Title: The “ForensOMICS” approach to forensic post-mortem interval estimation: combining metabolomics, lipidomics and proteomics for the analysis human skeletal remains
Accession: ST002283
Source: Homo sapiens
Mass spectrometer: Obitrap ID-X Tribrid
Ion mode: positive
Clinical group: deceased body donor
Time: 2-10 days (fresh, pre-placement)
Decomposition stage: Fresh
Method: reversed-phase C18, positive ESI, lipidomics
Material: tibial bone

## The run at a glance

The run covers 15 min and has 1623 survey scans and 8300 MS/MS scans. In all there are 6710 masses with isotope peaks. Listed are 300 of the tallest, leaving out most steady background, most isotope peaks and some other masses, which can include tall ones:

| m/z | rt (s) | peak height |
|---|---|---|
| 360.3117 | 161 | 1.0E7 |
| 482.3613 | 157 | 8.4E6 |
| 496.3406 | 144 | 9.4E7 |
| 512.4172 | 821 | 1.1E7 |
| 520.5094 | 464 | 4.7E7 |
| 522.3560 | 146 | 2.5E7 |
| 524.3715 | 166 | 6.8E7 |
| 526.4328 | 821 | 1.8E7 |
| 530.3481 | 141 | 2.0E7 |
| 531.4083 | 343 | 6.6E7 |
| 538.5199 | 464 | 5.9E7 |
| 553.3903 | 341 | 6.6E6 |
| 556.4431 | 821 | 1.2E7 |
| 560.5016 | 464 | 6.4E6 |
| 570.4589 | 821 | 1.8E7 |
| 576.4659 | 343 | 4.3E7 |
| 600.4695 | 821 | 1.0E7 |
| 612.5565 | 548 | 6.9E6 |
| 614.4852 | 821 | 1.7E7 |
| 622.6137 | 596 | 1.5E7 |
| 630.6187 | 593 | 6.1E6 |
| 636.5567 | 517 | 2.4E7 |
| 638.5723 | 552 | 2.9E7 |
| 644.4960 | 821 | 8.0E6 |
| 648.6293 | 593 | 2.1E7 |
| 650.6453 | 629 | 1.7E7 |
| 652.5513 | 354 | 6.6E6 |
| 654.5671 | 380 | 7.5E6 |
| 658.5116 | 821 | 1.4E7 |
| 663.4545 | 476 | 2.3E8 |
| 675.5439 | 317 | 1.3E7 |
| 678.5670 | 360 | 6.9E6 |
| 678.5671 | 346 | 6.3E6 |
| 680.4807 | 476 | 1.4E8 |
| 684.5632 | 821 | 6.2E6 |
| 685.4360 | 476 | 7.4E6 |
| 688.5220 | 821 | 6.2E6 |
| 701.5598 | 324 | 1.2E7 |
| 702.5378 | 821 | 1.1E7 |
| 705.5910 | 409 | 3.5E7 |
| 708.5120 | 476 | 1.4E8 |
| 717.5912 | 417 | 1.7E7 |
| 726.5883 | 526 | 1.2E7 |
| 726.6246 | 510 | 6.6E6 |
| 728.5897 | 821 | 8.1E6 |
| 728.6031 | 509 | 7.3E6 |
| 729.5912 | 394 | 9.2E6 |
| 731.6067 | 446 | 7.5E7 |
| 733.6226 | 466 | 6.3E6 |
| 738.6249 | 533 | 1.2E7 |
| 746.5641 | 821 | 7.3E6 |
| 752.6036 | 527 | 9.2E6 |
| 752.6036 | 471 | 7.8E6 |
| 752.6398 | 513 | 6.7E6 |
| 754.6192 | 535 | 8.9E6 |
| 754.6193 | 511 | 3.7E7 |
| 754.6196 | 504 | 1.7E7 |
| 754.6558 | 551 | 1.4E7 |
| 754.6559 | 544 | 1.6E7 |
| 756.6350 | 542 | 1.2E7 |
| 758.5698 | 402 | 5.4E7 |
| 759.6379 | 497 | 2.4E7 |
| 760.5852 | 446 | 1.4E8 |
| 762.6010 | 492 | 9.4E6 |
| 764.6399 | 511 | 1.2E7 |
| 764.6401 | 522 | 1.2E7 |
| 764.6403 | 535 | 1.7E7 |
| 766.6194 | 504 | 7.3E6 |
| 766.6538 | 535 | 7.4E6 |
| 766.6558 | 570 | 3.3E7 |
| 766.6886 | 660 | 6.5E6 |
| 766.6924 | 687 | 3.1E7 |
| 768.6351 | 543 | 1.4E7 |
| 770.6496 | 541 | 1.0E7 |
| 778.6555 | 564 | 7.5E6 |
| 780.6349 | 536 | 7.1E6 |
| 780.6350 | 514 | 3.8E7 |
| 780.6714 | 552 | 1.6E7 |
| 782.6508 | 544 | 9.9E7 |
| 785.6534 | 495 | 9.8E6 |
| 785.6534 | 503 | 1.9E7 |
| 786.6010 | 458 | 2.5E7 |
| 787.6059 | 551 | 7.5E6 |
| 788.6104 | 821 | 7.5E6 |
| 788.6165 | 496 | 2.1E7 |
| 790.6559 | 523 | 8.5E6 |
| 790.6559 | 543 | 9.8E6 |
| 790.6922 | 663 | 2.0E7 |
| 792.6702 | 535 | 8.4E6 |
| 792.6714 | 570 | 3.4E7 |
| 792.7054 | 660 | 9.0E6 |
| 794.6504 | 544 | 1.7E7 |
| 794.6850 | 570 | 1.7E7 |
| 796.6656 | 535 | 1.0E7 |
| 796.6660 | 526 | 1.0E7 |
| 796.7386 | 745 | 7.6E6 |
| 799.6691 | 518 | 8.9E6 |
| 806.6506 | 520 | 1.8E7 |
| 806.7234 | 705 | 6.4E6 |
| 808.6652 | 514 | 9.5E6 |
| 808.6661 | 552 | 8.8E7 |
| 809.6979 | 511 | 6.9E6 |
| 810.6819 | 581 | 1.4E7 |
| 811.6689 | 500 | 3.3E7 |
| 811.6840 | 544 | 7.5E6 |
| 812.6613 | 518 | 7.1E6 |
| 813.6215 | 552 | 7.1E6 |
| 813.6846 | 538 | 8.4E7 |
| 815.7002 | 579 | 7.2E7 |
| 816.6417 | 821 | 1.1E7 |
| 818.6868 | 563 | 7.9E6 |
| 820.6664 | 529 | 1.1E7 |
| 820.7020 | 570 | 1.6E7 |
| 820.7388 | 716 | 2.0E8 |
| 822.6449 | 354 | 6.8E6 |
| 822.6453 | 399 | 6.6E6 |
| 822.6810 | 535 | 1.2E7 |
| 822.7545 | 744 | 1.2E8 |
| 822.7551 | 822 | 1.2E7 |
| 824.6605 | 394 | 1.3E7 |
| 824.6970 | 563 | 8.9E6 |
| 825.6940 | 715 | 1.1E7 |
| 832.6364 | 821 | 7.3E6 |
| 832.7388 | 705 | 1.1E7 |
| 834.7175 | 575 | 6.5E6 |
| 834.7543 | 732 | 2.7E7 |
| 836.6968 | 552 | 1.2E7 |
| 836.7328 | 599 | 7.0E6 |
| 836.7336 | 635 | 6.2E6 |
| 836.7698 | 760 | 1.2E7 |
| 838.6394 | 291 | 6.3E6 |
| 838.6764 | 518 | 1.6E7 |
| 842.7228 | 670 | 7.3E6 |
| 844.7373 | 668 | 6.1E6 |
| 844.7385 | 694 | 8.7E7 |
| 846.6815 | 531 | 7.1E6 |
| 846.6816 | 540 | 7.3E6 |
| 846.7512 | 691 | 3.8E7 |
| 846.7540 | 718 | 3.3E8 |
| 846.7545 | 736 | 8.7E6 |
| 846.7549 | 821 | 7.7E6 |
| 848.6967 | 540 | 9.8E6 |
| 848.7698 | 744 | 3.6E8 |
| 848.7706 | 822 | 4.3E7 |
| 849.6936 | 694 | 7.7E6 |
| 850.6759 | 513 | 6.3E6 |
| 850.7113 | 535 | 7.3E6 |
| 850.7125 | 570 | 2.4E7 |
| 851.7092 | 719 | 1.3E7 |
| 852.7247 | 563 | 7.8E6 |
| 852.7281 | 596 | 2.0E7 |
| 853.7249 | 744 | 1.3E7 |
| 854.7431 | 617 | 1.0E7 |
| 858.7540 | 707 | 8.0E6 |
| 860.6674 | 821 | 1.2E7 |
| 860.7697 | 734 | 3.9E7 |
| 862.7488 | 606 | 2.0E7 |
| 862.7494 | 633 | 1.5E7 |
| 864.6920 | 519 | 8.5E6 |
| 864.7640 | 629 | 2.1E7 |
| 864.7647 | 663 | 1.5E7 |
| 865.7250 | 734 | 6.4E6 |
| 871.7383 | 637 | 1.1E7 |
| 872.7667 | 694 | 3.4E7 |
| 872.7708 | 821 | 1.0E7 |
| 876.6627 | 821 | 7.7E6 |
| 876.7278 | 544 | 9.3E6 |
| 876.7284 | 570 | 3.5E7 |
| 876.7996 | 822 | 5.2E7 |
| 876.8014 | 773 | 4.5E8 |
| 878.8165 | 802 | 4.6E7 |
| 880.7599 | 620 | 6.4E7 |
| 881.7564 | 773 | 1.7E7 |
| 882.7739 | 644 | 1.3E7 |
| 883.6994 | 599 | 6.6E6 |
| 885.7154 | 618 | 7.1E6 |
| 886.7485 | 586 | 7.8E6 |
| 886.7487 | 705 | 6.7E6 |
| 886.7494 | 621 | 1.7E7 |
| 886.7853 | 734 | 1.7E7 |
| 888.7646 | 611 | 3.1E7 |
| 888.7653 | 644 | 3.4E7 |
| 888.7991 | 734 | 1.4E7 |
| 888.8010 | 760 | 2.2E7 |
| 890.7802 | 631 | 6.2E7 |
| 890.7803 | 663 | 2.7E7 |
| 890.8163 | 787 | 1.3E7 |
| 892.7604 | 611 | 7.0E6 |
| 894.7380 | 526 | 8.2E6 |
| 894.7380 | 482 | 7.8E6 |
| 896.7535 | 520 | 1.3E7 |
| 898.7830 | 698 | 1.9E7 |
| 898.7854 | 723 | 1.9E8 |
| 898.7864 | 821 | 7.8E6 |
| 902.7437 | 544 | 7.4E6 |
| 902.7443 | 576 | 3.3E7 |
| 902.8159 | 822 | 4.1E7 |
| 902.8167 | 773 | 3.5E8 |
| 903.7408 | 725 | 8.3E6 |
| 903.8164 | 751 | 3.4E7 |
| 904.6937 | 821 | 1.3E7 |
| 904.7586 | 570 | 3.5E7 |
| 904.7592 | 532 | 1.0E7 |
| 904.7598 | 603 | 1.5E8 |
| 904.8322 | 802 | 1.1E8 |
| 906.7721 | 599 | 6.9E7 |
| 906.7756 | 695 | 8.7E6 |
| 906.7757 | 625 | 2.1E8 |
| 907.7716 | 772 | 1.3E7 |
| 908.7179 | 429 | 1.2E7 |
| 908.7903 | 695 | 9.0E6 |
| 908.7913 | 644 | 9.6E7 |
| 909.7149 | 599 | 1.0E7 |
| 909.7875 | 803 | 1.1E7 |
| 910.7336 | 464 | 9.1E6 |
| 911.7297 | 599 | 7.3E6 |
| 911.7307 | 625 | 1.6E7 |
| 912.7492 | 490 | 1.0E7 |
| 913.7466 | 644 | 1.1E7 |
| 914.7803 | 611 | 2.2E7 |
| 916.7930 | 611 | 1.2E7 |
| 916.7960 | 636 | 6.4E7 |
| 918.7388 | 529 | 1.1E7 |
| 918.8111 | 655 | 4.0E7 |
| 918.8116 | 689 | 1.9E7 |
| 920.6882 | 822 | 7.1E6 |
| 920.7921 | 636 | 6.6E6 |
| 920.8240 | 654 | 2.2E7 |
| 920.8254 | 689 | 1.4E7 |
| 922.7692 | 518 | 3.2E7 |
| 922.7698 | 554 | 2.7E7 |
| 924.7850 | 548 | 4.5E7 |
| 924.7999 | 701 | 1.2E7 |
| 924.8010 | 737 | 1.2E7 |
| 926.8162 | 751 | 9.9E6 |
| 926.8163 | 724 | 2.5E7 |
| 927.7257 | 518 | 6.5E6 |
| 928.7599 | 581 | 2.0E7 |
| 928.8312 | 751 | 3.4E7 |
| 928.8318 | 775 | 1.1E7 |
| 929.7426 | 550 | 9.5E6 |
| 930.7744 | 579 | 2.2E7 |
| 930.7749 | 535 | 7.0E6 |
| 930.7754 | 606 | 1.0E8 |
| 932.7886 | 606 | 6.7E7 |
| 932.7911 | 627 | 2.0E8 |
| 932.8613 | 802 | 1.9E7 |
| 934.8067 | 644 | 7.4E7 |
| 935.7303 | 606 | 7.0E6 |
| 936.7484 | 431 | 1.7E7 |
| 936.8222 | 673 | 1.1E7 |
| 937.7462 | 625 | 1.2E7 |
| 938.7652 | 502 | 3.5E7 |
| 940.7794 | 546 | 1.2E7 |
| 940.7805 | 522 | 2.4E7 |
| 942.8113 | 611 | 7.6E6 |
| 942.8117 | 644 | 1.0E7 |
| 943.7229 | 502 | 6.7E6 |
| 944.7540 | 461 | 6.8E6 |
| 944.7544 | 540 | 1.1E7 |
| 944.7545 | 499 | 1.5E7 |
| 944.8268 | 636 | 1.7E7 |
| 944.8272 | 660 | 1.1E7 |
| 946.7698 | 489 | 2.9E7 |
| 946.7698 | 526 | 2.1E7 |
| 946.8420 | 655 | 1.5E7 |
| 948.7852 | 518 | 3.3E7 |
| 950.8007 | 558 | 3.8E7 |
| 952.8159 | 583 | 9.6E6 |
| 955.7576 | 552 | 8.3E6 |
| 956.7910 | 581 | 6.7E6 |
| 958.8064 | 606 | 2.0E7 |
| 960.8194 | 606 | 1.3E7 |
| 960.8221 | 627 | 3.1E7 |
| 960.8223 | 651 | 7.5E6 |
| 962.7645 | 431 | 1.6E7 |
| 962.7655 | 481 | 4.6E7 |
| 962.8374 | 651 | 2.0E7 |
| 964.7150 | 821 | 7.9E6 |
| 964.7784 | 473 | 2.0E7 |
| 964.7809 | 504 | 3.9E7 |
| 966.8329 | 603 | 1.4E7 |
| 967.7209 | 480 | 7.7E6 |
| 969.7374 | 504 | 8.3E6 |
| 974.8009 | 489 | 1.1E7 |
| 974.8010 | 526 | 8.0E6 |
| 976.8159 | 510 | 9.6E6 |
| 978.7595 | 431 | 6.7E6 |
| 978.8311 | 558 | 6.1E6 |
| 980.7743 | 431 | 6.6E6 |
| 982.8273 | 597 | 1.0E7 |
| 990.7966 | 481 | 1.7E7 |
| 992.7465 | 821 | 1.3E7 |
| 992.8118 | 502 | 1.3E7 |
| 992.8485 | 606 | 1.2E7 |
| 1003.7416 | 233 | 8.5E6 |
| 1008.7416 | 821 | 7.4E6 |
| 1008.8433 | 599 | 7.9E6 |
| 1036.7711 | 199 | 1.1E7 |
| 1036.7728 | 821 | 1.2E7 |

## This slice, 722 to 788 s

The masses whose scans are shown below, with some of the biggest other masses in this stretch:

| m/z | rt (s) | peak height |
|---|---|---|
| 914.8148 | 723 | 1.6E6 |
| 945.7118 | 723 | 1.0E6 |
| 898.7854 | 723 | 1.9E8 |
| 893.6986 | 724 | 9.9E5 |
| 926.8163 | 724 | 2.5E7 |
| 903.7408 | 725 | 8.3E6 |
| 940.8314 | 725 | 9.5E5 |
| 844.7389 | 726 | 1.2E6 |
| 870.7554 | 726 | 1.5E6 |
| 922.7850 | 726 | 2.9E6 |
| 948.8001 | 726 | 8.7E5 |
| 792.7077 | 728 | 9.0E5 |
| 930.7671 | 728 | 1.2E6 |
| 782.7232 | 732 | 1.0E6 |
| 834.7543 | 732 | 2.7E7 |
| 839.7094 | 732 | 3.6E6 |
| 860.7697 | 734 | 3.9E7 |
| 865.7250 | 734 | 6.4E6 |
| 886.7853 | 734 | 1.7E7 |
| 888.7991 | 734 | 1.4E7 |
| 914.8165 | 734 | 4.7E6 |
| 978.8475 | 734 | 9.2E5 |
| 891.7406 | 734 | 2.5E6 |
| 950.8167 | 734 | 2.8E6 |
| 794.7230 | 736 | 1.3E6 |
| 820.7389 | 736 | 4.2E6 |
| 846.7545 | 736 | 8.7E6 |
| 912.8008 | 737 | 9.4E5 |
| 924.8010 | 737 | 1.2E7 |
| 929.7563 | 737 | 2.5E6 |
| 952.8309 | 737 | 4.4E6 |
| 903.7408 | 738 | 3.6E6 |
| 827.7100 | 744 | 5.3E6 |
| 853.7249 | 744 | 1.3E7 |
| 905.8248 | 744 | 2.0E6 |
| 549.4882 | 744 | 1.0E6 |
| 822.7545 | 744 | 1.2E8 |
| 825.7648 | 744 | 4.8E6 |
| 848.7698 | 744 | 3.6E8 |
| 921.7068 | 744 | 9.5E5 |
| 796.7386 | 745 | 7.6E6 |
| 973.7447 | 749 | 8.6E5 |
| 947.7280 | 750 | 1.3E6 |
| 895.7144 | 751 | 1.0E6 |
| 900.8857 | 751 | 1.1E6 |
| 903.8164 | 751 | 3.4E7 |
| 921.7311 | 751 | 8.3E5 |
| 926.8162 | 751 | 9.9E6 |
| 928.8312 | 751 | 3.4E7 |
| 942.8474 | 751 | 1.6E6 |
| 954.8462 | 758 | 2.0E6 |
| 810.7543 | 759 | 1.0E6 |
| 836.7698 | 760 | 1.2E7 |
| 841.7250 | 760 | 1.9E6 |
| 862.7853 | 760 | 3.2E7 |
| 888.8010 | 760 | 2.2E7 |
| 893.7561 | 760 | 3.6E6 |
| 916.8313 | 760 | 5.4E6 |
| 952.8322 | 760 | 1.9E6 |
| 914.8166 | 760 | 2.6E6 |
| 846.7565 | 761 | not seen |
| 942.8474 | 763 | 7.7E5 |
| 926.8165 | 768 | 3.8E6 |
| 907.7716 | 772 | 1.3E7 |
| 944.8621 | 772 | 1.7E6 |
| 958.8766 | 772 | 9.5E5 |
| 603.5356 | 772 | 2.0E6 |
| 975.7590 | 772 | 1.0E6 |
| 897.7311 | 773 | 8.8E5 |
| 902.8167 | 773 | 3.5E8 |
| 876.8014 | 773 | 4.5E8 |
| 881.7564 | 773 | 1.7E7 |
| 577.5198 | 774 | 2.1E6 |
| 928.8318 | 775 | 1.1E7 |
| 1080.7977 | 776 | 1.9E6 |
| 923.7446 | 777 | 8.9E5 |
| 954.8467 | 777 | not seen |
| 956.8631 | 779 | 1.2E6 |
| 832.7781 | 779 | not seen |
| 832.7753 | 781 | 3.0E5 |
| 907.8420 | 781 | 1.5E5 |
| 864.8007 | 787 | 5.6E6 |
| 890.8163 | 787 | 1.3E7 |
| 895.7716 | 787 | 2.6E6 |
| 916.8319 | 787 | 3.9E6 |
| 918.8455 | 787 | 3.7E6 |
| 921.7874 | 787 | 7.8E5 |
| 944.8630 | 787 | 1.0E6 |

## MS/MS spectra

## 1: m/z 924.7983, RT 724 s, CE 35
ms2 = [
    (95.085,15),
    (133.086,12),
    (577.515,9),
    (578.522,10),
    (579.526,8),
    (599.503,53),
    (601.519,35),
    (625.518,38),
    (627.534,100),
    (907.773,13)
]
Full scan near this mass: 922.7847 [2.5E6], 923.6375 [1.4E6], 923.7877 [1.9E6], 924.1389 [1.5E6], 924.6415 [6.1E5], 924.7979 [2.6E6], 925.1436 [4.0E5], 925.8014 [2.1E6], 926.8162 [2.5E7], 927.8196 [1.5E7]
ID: [M+NH4]+ of TG 56:6, C59H102O6 (rule-based lipid annotation).
Fragment ions: 95.085: C7H11+; 599.503: C39H67O4+; 601.519: C39H69O4+; 625.518: C41H69O4+; 627.534: C41H71O4+; 907.773: C59H103O6+ (loss of NH3)

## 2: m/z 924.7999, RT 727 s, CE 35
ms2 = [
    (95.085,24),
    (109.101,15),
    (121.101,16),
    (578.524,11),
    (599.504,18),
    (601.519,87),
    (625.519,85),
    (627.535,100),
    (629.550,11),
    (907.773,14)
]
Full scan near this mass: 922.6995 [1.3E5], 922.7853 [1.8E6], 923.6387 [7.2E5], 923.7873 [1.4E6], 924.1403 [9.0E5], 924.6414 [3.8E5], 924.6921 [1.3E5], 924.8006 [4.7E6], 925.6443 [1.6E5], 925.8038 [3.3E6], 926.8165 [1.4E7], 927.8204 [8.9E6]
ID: triacylglycerol; TG 56:6; C59H102O6; [M+NH4]+.
Fragment ions: 95.085: C7H11+; 109.101: C8H13+; 599.504: C39H67O4+; 601.519: C39H69O4+; 625.519: C41H69O4+; 627.535: C41H71O4+; 629.550: C41H73O4+; 907.773: C59H103O6+ (loss of NH3)

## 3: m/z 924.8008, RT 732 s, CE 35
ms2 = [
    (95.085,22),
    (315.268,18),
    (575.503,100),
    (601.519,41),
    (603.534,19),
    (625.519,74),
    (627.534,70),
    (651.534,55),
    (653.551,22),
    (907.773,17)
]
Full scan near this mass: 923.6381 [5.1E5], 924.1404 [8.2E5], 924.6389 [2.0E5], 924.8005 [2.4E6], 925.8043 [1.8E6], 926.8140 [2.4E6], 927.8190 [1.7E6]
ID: [M+NH4]+ of TG 56:6, C59H102O6 (rule-based lipid annotation).
Fragment ions: 95.085: C7H11+; 315.268: C22H35O+; 575.503: C37H67O4+; 601.519: C39H69O4+; 603.534: C39H71O4+; 625.519: C41H69O4+; 627.534: C41H71O4+; 651.534: C43H71O4+; 653.551: C43H73O4+; 907.773: C59H103O6+ (loss of NH3)

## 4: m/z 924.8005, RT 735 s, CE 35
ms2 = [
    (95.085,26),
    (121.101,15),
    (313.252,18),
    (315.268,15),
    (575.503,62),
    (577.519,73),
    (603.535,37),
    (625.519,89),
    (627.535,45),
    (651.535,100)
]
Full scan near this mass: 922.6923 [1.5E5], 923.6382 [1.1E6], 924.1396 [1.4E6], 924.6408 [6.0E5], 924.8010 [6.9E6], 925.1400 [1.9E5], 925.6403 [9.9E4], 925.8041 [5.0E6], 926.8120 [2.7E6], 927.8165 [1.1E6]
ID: Level 3: TG 56:6 | C59H102O6 | [M+NH4]+. Sum composition; the individual chains are not resolved.
Fragment ions: 95.085: C7H11+; 313.252: C22H33O+; 315.268: C22H35O+; 575.503: C37H67O4+; 577.519: C37H69O4+; 603.535: C39H71O4+; 625.519: C41H69O4+; 627.535: C41H71O4+; 651.535: C43H71O4+

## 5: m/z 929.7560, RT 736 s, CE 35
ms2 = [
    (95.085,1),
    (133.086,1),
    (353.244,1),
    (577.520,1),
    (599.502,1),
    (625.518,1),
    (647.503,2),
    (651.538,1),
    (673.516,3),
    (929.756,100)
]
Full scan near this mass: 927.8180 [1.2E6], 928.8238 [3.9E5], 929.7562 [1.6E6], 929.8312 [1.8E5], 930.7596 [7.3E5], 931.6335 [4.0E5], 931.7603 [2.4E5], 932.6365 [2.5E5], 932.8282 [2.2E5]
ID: Appears at about the same time as scan 1, and together they fit one molecule, C59H102O6, as [M+NH4]+ there and [M+Na]+ here. So this ion is probably C59H102NaO6+.
Fragment ions: 95.085: C7H11+; 353.244: C22H34NaO2+; 577.520: C37H69O4+; 673.516: C43H70NaO4+; 929.756: C59H102NaO6+ (precursor)

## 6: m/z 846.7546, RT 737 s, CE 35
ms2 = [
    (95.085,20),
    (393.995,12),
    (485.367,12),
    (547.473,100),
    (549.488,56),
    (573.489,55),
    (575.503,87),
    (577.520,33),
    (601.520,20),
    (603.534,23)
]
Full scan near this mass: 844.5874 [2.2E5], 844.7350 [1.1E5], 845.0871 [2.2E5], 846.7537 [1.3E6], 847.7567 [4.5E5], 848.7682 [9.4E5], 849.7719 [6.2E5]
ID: triacylglycerol; TG 50:3; C53H96O6; [M+NH4]+.
Fragment ions: 95.085: C7H11+; 547.473: C35H63O4+; 549.488: C35H65O4+; 573.489: C37H65O4+; 575.503: C37H67O4+; 577.520: C37H69O4+; 601.520: C39H69O4+; 603.534: C39H71O4+

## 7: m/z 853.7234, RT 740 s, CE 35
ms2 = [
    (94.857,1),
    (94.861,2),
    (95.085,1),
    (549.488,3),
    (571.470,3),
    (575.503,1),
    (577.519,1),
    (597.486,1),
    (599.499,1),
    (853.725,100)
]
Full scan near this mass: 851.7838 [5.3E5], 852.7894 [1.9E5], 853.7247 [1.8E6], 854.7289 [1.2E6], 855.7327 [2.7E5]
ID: Likely formula C53H98O6 ([M+Na]+, ion C53H98NaO6+). (p = 0.90).
Fragment ions: 95.085: C7H11+; 549.488: C35H65O4+; 597.486: C37H66NaO4+; 599.499: C37H68NaO4+; 853.725: C53H98NaO6+ (precursor)

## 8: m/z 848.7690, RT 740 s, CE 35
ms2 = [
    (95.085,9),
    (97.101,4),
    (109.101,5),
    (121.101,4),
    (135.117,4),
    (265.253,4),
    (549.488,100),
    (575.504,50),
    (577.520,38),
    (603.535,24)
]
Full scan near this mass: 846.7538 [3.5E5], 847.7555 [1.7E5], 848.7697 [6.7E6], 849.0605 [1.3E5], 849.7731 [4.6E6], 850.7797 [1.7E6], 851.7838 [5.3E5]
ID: Elutes with scan 7, and the two masses fit one molecule, C53H98O6, as [M+Na]+ there and [M+NH4]+ here. Level 3: TG 50:2 | C53H98O6 | [M+NH4]+.
Fragment ions: 95.085: C7H11+; 97.101: C7H13+; 109.101: C8H13+; 135.117: C10H15+; 265.253: C18H33O+; 549.488: C35H65O4+; 575.504: C37H67O4+; 577.520: C37H69O4+; 603.535: C39H71O4+

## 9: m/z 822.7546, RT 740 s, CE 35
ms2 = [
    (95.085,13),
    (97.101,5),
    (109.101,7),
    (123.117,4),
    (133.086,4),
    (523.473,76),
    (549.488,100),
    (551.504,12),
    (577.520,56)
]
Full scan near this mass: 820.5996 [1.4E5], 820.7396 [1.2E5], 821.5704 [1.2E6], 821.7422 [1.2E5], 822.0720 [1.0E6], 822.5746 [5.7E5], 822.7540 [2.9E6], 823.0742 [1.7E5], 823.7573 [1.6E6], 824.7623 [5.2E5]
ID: Lipid: TG 48:1 (C51H96O6, [M+NH4]+).
Fragment ions: 95.085: C7H11+; 97.101: C7H13+; 109.101: C8H13+; 123.117: C9H15+; 523.473: C33H63O4+; 549.488: C35H65O4+; 551.504: C35H67O4+; 577.520: C37H69O4+

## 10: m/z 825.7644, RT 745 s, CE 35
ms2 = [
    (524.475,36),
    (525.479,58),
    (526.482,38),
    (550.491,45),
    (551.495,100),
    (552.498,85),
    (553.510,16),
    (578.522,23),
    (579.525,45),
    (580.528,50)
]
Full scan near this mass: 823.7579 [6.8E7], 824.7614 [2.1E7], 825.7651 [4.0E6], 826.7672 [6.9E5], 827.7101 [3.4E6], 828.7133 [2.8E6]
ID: Ion formula C50H101N2O6+; adduct and structure open. This ion alone may not settle the call.

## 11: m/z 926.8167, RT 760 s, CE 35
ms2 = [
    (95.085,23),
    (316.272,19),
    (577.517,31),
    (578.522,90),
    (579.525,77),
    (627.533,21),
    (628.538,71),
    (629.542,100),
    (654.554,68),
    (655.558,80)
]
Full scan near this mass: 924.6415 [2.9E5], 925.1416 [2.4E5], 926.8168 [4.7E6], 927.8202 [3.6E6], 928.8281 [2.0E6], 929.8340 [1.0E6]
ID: [M+NH4]+ of TG 56:5, C59H104O6 (rule-based lipid annotation).
Fragment ions: 95.085: C7H11+; 577.517: C37H69O4+; 627.533: C41H71O4+; 654.554: C43H74O4+•

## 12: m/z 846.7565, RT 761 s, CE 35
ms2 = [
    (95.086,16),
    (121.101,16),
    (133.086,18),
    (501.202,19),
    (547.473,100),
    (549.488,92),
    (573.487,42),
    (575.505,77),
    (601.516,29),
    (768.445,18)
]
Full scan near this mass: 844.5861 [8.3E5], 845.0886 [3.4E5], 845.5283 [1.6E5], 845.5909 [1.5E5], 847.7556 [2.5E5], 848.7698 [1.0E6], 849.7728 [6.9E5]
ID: Level 3: TG 50:3 | C53H96O6 | [M+NH4]+.
Fragment ions: 95.086: C7H11+; 547.473: C35H63O4+; 549.488: C35H65O4+; 573.487: C37H65O4+; 575.505: C37H67O4+; 601.516: C39H69O4+

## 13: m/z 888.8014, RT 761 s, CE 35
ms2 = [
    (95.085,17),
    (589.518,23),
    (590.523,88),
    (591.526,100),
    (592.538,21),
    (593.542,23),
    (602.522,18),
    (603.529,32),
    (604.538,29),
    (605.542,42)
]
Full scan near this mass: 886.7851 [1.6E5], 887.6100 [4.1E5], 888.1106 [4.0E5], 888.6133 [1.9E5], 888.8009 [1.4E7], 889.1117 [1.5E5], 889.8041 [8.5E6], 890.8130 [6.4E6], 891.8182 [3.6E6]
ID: triacylglycerol; TG 53:3; C56H102O6; [M+NH4]+. Sum composition; the individual chains are not resolved.
Fragment ions: 95.085: C7H11+; 589.518: C38H69O4+; 604.538: C39H72O4+•

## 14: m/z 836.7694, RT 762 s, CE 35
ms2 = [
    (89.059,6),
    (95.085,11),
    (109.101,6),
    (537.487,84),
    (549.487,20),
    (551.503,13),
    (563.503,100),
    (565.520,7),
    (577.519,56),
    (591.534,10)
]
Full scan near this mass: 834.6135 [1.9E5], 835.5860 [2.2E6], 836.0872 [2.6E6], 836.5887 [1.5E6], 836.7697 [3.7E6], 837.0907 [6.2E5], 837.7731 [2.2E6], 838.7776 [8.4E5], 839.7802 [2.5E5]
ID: Lipid: TG 49:1 (C52H98O6, [M+NH4]+).
Fragment ions: 95.085: C7H11+; 109.101: C8H13+; 537.487: C34H65O4+; 549.487: C35H65O4+; 551.503: C35H67O4+; 563.503: C36H67O4+; 565.520: C36H69O4+; 577.519: C37H69O4+; 591.534: C38H71O4+

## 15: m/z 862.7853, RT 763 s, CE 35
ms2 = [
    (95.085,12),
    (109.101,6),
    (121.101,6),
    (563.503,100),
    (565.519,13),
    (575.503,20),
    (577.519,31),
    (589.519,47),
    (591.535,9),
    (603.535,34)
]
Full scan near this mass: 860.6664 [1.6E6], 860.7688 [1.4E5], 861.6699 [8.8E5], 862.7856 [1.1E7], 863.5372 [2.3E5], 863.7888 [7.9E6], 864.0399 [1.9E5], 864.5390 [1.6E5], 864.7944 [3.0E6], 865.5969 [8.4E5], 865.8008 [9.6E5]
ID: [M+NH4]+ of TG 51:2, C54H100O6 (rule-based lipid annotation).
Fragment ions: 95.085: C7H11+; 109.101: C8H13+; 563.503: C36H67O4+; 565.519: C36H69O4+; 575.503: C37H67O4+; 577.519: C37H69O4+; 589.519: C38H69O4+; 591.535: C38H71O4+; 603.535: C39H71O4+

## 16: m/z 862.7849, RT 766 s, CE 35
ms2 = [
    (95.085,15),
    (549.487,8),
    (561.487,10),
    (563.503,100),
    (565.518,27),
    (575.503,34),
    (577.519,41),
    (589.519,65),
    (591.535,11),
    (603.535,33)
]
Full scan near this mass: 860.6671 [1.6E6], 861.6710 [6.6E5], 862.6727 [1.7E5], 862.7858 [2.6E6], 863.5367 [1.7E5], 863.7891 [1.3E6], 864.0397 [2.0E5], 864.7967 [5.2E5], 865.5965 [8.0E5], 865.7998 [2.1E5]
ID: Lipid: TG 51:2 (C54H100O6, [M+NH4]+).
Fragment ions: 95.085: C7H11+; 549.487: C35H65O4+; 561.487: C36H65O4+; 563.503: C36H67O4+; 565.518: C36H69O4+; 575.503: C37H67O4+; 577.519: C37H69O4+; 589.519: C38H69O4+; 591.535: C38H71O4+; 603.535: C39H71O4+

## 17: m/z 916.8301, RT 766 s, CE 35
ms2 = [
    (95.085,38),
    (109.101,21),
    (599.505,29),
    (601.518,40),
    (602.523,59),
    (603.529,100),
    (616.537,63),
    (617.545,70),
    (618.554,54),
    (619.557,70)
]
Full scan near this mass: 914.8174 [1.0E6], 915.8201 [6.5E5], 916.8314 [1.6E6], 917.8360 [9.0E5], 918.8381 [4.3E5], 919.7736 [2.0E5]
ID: Level 3: TG 55:3 | C58H106O6 | [M+NH4]+.
Fragment ions: 95.085: C7H11+; 109.101: C8H13+; 601.518: C39H69O4+; 602.523: C39H70O4+•

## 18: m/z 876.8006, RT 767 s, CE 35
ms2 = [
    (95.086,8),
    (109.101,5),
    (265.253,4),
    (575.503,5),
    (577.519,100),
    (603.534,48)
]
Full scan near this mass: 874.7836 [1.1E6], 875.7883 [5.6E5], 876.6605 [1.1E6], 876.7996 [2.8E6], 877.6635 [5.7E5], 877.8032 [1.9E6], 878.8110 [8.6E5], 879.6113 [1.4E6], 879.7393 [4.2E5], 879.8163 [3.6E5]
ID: Level 3: TG 52:2 | C55H102O6 | [M+NH4]+. Only the total of carbons and double bonds is known.
Fragment ions: 95.086: C7H11+; 109.101: C8H13+; 265.253: C18H33O+; 575.503: C37H67O4+; 577.519: C37H69O4+; 603.534: C39H71O4+

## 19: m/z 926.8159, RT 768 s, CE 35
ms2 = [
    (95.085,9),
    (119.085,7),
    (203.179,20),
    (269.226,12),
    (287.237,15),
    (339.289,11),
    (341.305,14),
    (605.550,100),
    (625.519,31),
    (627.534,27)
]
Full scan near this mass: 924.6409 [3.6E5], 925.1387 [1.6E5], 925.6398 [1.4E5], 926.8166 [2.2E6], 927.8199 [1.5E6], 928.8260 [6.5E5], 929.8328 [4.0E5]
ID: [M+NH4]+ of TG 56:5, C59H104O6 (rule-based lipid annotation).
Fragment ions: 95.085: C7H11+; 119.085: C9H11+; 203.179: C15H23+; 269.226: C20H29+; 287.237: C20H31O+; 339.289: C21H39O3+; 341.305: C21H41O3+; 605.550: C39H73O4+; 625.519: C41H69O4+; 627.534: C41H71O4+

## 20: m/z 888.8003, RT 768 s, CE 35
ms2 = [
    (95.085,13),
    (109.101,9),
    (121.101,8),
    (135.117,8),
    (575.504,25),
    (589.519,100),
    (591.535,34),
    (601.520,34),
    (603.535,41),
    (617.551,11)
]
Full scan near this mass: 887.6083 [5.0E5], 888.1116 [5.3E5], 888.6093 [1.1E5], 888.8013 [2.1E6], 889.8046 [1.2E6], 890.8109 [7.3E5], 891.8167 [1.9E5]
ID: [M+NH4]+ of TG 53:3, C56H102O6 (rule-based lipid annotation).
Fragment ions: 95.085: C7H11+; 109.101: C8H13+; 135.117: C10H15+; 575.504: C37H67O4+; 589.519: C38H69O4+; 591.535: C38H71O4+; 601.520: C39H69O4+; 603.535: C39H71O4+; 617.551: C40H73O4+

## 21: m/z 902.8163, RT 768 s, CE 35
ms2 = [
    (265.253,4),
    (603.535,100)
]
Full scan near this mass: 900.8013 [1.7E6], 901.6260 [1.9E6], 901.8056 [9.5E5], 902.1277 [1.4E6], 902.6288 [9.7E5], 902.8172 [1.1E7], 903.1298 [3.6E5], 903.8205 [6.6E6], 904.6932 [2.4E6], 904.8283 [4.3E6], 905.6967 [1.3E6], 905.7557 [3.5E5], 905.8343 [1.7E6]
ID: triacylglycerol; TG 54:3; C57H104O6; [M+NH4]+.
Fragment ions: 265.253: C18H33O+; 603.535: C39H71O4+

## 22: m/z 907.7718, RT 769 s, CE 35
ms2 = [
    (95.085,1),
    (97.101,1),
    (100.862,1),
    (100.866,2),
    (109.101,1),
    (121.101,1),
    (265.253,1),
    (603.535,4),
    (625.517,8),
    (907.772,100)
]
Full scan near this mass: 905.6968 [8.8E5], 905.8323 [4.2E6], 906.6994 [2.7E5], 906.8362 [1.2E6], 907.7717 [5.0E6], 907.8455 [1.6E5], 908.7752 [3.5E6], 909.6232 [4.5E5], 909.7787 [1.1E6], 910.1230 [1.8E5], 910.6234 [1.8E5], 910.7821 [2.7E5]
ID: Comes out with scan 21, and together they fit one molecule, C57H104O6, as [M+NH4]+ there and [M+Na]+ here. So this ion is probably C57H104NaO6+.
Fragment ions: 95.085: C7H11+; 97.101: C7H13+; 109.101: C8H13+; 265.253: C18H33O+; 603.535: C39H71O4+; 907.772: C57H104NaO6+ (precursor)

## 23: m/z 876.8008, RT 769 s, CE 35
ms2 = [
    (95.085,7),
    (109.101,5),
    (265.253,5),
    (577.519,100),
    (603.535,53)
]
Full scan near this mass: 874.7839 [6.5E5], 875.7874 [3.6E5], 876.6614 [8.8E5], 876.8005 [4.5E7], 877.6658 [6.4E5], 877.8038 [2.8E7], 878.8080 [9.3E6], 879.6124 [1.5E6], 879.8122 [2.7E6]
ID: triacylglycerol; TG 52:2; C55H102O6; [M+NH4]+.
Fragment ions: 95.085: C7H11+; 109.101: C8H13+; 265.253: C18H33O+; 577.519: C37H69O4+; 603.535: C39H71O4+

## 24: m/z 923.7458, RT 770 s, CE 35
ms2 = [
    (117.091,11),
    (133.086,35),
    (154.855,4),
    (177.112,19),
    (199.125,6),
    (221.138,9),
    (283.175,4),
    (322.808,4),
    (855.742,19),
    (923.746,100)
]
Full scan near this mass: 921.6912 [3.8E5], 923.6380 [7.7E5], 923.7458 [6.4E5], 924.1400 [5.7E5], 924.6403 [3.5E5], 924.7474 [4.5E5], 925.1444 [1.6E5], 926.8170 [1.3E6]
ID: Best ion formula, uncertain: C57H104KO6+.
Fragment ions: 117.091: C6H13O2+; 855.742: C55H99O6+ (loss of C2H5K); 923.746: C57H104KO6+ (precursor)

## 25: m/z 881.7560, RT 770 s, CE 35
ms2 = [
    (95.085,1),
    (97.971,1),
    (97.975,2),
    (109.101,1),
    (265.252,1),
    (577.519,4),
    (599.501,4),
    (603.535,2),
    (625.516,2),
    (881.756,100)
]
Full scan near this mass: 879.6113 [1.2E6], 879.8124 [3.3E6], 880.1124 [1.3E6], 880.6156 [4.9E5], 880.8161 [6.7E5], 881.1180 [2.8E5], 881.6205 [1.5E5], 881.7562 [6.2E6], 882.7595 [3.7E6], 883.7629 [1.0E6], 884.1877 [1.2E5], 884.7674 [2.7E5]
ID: Appears at about the same time as scan 18, and the two masses fit one molecule, C55H102O6, as [M+NH4]+ there and [M+Na]+ here. The ion is then C55H102NaO6+.
Fragment ions: 95.085: C7H11+; 109.101: C8H13+; 265.252: C18H33O+; 625.516: C39H70NaO4+; 881.756: C55H102NaO6+ (precursor)

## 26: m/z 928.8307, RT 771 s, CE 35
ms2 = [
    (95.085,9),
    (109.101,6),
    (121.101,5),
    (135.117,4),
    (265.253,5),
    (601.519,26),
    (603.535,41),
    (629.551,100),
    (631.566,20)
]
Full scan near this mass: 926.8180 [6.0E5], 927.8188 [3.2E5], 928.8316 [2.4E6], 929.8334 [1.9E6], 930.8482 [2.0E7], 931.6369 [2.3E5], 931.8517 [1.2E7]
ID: [M+NH4]+ of TG 56:4, C59H106O6 (rule-based lipid annotation).
Fragment ions: 95.085: C7H11+; 109.101: C8H13+; 135.117: C10H15+; 265.253: C18H33O+; 601.519: C39H69O4+; 603.535: C39H71O4+; 629.551: C41H73O4+; 631.566: C41H75O4+

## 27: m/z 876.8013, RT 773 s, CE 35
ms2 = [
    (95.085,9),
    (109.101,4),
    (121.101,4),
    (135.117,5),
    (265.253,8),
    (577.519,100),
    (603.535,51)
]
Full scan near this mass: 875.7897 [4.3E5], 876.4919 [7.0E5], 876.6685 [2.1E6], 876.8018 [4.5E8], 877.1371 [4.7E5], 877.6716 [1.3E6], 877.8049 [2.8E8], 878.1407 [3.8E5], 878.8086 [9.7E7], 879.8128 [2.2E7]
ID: Level 3: TG 52:2 | C55H102O6 | [M+NH4]+.
Fragment ions: 95.085: C7H11+; 109.101: C8H13+; 135.117: C10H15+; 265.253: C18H33O+; 577.519: C37H69O4+; 603.535: C39H71O4+

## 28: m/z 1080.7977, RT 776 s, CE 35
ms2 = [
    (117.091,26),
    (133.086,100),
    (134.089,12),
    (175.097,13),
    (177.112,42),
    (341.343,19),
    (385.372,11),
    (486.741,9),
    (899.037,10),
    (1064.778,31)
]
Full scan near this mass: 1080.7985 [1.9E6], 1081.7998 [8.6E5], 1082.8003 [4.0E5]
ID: [M+NH4]+ of C54H110O19; a weak lead is CCCCCCCCCCCCCCCCCCOCCOCCOCCOCCOCCOCCOCCOCCOCCOCCOCCOCCOCCOCCOCCOCCOCCOCCO or something close to it. (p = 0.52).
Structure candidates for C54H110O19 [M+NH4]+, most likely first: CCCCCCCCCCCCCCCCCCOCCOCCOCCOCCOCCOCCOCCOCCOCCOCCOCCOCCOCCOCCOCCOCCOCCOCCO: 0.31; something else: 0.69
Fragment ions: 117.091: C6H13O2+; 175.097: C8H15O4+; 177.112: C8H17O4+; 341.343: C22H45O2+; 385.372: C27H47N+•

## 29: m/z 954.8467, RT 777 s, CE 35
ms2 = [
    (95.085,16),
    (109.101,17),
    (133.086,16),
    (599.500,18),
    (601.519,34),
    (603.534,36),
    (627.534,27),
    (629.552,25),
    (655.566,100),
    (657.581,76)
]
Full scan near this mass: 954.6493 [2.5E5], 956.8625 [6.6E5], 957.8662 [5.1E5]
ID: Level 3: TG 58:5 | C61H108O6 | [M+NH4]+.
Fragment ions: 95.085: C7H11+; 109.101: C8H13+; 599.500: C39H67O4+; 601.519: C39H69O4+; 603.534: C39H71O4+; 627.534: C41H71O4+; 629.552: C41H73O4+; 655.566: C43H75O4+; 657.581: C43H77O4+

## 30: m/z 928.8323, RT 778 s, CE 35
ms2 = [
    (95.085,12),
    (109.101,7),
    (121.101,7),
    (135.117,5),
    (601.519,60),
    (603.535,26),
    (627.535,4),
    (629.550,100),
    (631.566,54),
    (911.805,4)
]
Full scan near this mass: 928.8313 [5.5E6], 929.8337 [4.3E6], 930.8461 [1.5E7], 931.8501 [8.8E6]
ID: Lipid: TG 56:4 (C59H106O6, [M+NH4]+).
Fragment ions: 95.085: C7H11+; 109.101: C8H13+; 135.117: C10H15+; 601.519: C39H69O4+; 603.535: C39H71O4+; 627.535: C41H71O4+; 629.550: C41H73O4+; 631.566: C41H75O4+; 911.805: C59H107O6+ (loss of NH3)

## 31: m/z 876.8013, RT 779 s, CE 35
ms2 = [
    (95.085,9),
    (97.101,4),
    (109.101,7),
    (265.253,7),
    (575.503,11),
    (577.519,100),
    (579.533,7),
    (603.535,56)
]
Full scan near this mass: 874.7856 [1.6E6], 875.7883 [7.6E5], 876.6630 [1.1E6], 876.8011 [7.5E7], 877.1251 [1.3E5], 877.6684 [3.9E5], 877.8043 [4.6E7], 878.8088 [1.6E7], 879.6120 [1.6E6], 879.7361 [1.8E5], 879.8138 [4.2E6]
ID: [M+NH4]+ of TG 52:2, C55H102O6 (rule-based lipid annotation).
Fragment ions: 95.085: C7H11+; 97.101: C7H13+; 109.101: C8H13+; 265.253: C18H33O+; 575.503: C37H67O4+; 577.519: C37H69O4+; 579.533: C37H71O4+; 603.535: C39H71O4+

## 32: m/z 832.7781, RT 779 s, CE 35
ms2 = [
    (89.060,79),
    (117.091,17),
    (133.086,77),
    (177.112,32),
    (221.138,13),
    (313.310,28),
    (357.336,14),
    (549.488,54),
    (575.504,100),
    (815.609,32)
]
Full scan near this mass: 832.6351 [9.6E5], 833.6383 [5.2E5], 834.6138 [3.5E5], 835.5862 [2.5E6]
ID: Likely formula C53H98O5 ([M+NH4]+, ion C53H102NO5+). (p = 0.94).
Fragment ions: 117.091: C6H13O2+; 313.310: C20H41O2+; 357.336: C22H45O3+; 549.488: C35H65O4+; 575.504: C37H67O4+

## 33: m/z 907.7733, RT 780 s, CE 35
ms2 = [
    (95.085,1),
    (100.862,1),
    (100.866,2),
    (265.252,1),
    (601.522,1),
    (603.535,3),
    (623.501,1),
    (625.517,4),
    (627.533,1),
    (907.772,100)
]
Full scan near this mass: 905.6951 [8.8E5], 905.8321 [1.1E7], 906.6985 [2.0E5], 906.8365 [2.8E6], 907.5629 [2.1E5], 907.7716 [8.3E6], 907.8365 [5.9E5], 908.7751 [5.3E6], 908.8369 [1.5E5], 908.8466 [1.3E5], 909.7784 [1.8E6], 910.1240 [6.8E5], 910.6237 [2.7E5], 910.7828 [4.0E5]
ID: Appears at about the same time as scan 21, and together they fit one molecule, C57H104O6, as [M+NH4]+ there and [M+Na]+ here. That would make the ion C57H104NaO6+.
Fragment ions: 95.085: C7H11+; 265.252: C18H33O+; 603.535: C39H71O4+; 623.501: C39H68NaO4+; 907.772: C57H104NaO6+ (precursor)

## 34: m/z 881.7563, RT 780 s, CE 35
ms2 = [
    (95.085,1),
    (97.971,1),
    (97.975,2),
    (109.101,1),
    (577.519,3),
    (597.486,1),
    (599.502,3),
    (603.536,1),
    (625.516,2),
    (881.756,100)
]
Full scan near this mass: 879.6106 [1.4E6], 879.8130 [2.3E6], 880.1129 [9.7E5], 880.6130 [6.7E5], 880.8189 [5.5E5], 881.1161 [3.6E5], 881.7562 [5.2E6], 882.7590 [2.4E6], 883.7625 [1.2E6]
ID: This mass peaks at the same time as that of scan 18, and together they fit one molecule, C55H102O6, as [M+NH4]+ there and [M+Na]+ here. The ion is then C55H102NaO6+.
Fragment ions: 95.085: C7H11+; 109.101: C8H13+; 597.486: C37H66NaO4+; 603.536: C39H71O4+; 625.516: C39H70NaO4+; 881.756: C55H102NaO6+ (precursor)

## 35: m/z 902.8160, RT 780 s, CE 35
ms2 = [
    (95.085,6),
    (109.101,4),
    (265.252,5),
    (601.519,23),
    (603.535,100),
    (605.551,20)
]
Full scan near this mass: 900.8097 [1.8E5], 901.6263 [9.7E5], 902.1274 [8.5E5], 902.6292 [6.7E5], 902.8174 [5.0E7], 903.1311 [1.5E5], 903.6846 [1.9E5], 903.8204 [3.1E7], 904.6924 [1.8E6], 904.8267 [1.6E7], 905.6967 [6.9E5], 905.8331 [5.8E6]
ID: triacylglycerol; TG 54:3; C57H104O6; [M+NH4]+.
Fragment ions: 95.085: C7H11+; 109.101: C8H13+; 265.252: C18H33O+; 601.519: C39H69O4+; 603.535: C39H71O4+; 605.551: C39H73O4+

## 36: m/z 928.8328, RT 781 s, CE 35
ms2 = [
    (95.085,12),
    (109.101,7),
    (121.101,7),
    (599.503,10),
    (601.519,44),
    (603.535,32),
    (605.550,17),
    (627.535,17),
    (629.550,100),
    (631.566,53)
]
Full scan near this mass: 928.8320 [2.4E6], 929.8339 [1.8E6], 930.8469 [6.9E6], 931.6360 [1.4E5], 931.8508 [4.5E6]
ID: triacylglycerol; TG 56:4; C59H106O6; [M+NH4]+.
Fragment ions: 95.085: C7H11+; 109.101: C8H13+; 599.503: C39H67O4+; 601.519: C39H69O4+; 603.535: C39H71O4+; 605.550: C39H73O4+; 627.535: C41H71O4+; 629.550: C41H73O4+; 631.566: C41H75O4+

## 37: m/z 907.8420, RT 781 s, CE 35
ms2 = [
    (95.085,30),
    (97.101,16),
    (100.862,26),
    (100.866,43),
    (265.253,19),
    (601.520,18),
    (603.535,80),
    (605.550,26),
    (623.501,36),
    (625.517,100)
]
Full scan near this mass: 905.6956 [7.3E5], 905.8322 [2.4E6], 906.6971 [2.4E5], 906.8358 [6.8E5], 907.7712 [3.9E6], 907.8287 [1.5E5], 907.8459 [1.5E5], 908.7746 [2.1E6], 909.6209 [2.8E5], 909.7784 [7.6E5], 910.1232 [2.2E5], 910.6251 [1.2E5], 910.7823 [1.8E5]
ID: Ion formula C56H111N2O6+; adduct and structure open. This ion alone may not settle the call. (p = 0.96).
Fragment ions: 95.085: C7H11+; 97.101: C7H13+; 265.253: C18H33O+; 605.550: C39H73O4+; 625.517: C36H69N2O6+

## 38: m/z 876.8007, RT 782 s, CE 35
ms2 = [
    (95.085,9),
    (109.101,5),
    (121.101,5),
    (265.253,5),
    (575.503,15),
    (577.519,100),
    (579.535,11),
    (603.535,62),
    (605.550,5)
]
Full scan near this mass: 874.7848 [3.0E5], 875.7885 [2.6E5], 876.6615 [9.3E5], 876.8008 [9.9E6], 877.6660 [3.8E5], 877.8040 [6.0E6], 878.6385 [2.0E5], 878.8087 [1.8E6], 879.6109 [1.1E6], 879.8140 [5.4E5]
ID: [M+NH4]+ of TG 52:2, C55H102O6 (rule-based lipid annotation). Sum composition; the individual chains are not resolved.
Fragment ions: 95.085: C7H11+; 109.101: C8H13+; 265.253: C18H33O+; 575.503: C37H67O4+; 577.519: C37H69O4+; 579.535: C37H71O4+; 603.535: C39H71O4+; 605.550: C39H73O4+

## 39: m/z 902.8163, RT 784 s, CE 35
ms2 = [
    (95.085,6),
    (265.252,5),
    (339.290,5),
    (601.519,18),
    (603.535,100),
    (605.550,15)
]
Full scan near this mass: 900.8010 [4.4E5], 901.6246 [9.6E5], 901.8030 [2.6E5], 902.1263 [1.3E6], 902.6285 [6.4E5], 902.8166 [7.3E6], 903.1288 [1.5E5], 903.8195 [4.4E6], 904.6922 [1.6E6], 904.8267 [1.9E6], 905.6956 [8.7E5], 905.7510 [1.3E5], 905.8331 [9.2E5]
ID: [M+NH4]+ of TG 54:3, C57H104O6 (rule-based lipid annotation).
Fragment ions: 95.085: C7H11+; 265.252: C18H33O+; 339.290: C21H39O3+; 601.519: C39H69O4+; 603.535: C39H71O4+; 605.550: C39H73O4+

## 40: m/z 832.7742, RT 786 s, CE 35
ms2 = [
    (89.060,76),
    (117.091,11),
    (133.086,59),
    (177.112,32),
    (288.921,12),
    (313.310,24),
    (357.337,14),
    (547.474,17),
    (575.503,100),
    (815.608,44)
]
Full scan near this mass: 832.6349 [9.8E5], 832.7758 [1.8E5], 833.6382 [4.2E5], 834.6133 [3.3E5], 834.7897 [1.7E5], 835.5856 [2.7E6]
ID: Likely formula C53H98O5 ([M+NH4]+, ion C53H102NO5+). (p = 0.93). Likely class: Glycerolipids.
Fragment ions: 117.091: C6H13O2+; 313.310: C20H41O2+; 357.337: C22H45O3+; 547.474: C35H63O4+; 575.503: C37H67O4+

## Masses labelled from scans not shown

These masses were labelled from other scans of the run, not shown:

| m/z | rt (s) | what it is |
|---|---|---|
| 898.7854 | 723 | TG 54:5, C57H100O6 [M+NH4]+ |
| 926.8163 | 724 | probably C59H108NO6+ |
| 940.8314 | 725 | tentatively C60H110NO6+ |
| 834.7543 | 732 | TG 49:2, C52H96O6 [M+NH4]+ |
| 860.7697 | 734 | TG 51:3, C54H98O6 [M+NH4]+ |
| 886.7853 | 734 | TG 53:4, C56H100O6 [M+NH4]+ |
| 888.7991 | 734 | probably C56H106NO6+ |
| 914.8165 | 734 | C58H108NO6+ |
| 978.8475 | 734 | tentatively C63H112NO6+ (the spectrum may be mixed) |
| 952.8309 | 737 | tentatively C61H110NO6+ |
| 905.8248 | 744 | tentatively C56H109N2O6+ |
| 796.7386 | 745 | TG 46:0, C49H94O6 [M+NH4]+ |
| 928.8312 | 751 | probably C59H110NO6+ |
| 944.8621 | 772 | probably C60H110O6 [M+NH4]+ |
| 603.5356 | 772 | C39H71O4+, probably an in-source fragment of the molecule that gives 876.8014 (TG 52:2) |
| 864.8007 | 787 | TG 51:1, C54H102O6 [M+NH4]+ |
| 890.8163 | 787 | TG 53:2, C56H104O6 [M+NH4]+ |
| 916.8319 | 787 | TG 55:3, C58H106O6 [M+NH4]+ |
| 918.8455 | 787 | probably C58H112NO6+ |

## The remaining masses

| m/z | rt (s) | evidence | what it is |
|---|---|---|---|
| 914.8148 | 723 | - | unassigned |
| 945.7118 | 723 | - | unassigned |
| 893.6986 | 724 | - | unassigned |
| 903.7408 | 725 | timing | probably [M+Na]+ of the molecule that gives 898.7854 (TG 54:5) |
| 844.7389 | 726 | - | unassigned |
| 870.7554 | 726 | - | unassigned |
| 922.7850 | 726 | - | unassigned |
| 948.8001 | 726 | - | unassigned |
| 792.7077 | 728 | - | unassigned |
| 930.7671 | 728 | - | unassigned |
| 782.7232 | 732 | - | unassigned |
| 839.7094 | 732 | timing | probably [M+Na]+ of the molecule that gives 834.7543 (TG 49:2) |
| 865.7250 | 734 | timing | probably [M+Na]+ of the molecule that gives 860.7697 (TG 51:3) |
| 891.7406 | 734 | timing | probably [M+Na]+ of the molecule that gives 886.7853 (TG 53:4) |
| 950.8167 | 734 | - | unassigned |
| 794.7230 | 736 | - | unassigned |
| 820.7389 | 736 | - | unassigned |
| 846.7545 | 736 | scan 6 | TG 50:3, C53H96O6 [M+NH4]+ |
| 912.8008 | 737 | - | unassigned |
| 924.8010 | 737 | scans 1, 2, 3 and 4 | TG 56:6, C59H102O6 [M+NH4]+ |
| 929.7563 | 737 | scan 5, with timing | probably [M+Na]+ of the molecule that gives 924.8010 (TG 56:6) |
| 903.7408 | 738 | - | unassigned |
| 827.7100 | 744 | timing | probably [M+Na]+ of the molecule that gives 822.7545 (TG 48:1) |
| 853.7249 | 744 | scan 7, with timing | probably [M+Na]+ of the molecule that gives 848.7698 (TG 50:2) |
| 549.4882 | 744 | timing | probably an in-source fragment of the molecule that gives 848.7698 (TG 50:2) |
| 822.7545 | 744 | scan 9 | TG 48:1, C51H96O6 [M+NH4]+ |
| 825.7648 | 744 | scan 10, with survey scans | probably an isotope peak of 822.7545, and not the ion that its scan alone suggests |
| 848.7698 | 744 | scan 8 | TG 50:2, C53H98O6 [M+NH4]+ |
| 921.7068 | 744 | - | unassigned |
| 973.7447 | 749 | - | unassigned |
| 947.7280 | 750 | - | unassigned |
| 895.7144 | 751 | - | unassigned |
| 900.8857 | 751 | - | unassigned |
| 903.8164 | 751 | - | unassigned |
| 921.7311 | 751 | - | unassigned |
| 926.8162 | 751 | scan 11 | TG 56:5, C59H104O6 [M+NH4]+ |
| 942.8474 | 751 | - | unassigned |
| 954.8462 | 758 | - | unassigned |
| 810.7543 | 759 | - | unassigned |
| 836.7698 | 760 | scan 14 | TG 49:1, C52H98O6 [M+NH4]+ |
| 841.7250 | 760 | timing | probably [M+Na]+ of the molecule that gives 836.7698 (TG 49:1) |
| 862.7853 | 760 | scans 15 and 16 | TG 51:2, C54H100O6 [M+NH4]+ |
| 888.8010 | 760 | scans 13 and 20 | TG 53:3, C56H102O6 [M+NH4]+ |
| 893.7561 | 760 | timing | probably [M+Na]+ of the molecule that gives 888.8010 (TG 53:3) |
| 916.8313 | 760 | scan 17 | TG 55:3, C58H106O6 [M+NH4]+ |
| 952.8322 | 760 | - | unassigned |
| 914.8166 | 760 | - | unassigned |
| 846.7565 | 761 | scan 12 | TG 50:3, C53H96O6 [M+NH4]+ (not in the survey scan, so doubtful) |
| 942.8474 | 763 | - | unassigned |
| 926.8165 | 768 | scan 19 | TG 56:5, C59H104O6 [M+NH4]+ |
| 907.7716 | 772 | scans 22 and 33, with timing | probably [M+Na]+ of the molecule that gives 902.8167 (TG 54:3) |
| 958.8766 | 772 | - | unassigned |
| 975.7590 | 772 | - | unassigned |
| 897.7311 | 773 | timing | probably [M+K]+ of the molecule that gives 876.8014 (TG 52:2) |
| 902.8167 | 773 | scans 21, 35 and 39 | TG 54:3, C57H104O6 [M+NH4]+ |
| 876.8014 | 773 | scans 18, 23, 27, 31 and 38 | TG 52:2, C55H102O6 [M+NH4]+ |
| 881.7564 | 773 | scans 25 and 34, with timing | probably [M+Na]+ of the molecule that gives 876.8014 (TG 52:2) |
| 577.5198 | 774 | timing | probably an in-source fragment of the molecule that gives 876.8014 (TG 52:2) |
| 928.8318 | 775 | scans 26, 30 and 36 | TG 56:4, C59H106O6 [M+NH4]+ |
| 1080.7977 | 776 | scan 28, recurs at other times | tentatively CCCCCCCCCCCCCCCCCCOCCOCCOCCOCCOCCOCCOCCOCCOCCOCCOCCOCCOCCOCCOCCOCCOCCOCCO or an isomer, C54H110O19 [M+NH4]+, usually a lab contaminant (perhaps background, or a peak's tail) |
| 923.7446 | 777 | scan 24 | tentatively C57H104KO6+ |
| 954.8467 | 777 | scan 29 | TG 58:5, C61H108O6 [M+NH4]+ (not in the survey scan, so doubtful) |
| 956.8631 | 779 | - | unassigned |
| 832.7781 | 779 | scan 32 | probably C53H98O5 [M+NH4]+ (not in the survey scan, so doubtful) |
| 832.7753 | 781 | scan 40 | probably C53H98O5 [M+NH4]+ |
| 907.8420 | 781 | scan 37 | probably C56H111N2O6+ |
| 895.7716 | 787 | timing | probably [M+Na]+ of the molecule that gives 890.8163 (TG 53:2) |
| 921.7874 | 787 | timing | probably [M+Na]+ of the molecule that gives 916.8319 (TG 55:3) |
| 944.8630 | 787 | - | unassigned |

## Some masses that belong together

- At 723 s, 2 masses probably come from one molecule, TG 54:5 (C57H100O6): 898.7854 [M+NH4]+ and 903.7408 [M+Na]+.
- At 732 s, 2 masses probably come from one molecule, TG 49:2 (C52H96O6): 834.7543 [M+NH4]+ and 839.7094 [M+Na]+.
- At 734 s, 2 masses probably come from one molecule, TG 51:3 (C54H98O6): 860.7697 [M+NH4]+ and 865.7250 [M+Na]+.
- At 734 s, 2 masses probably come from one molecule, TG 53:4 (C56H100O6): 886.7853 [M+NH4]+ and 891.7406 [M+Na]+.
- At 737 s, 2 masses probably come from one molecule, TG 56:6 (C59H102O6): 924.8010 [M+NH4]+ and 929.7563 [M+Na]+.
- At 744 s, 3 masses probably come from one molecule, TG 50:2 (C53H98O6): 848.7698 [M+NH4]+, 853.7249 [M+Na]+ and 549.4882 fragment.
- At 744 s, 2 masses probably come from one molecule, TG 48:1 (C51H96O6): 822.7545 [M+NH4]+ and 827.7100 [M+Na]+.
- At 760 s, 2 masses probably come from one molecule, TG 53:3 (C56H102O6): 888.8010 [M+NH4]+ and 893.7561 [M+Na]+.
- At 760 s, 2 masses probably come from one molecule, TG 49:1 (C52H98O6): 836.7698 [M+NH4]+ and 841.7250 [M+Na]+.
- At 773 s, 2 masses probably come from one molecule, TG 54:3 (C57H104O6): 902.8167 [M+NH4]+ and 907.7716 [M+Na]+.
- At 773 s, 5 masses probably come from one molecule, TG 52:2 (C55H102O6): 876.8014 [M+NH4]+, 881.7564 [M+Na]+, 897.7311 [M+K]+, 577.5198 fragment and 603.5356 fragment.
- At 787 s, 2 masses probably come from one molecule, TG 53:2 (C56H104O6): 890.8163 [M+NH4]+ and 895.7716 [M+Na]+.
- At 787 s, 2 masses probably come from one molecule, TG 55:3 (C58H106O6): 916.8319 [M+NH4]+ and 921.7874 [M+Na]+.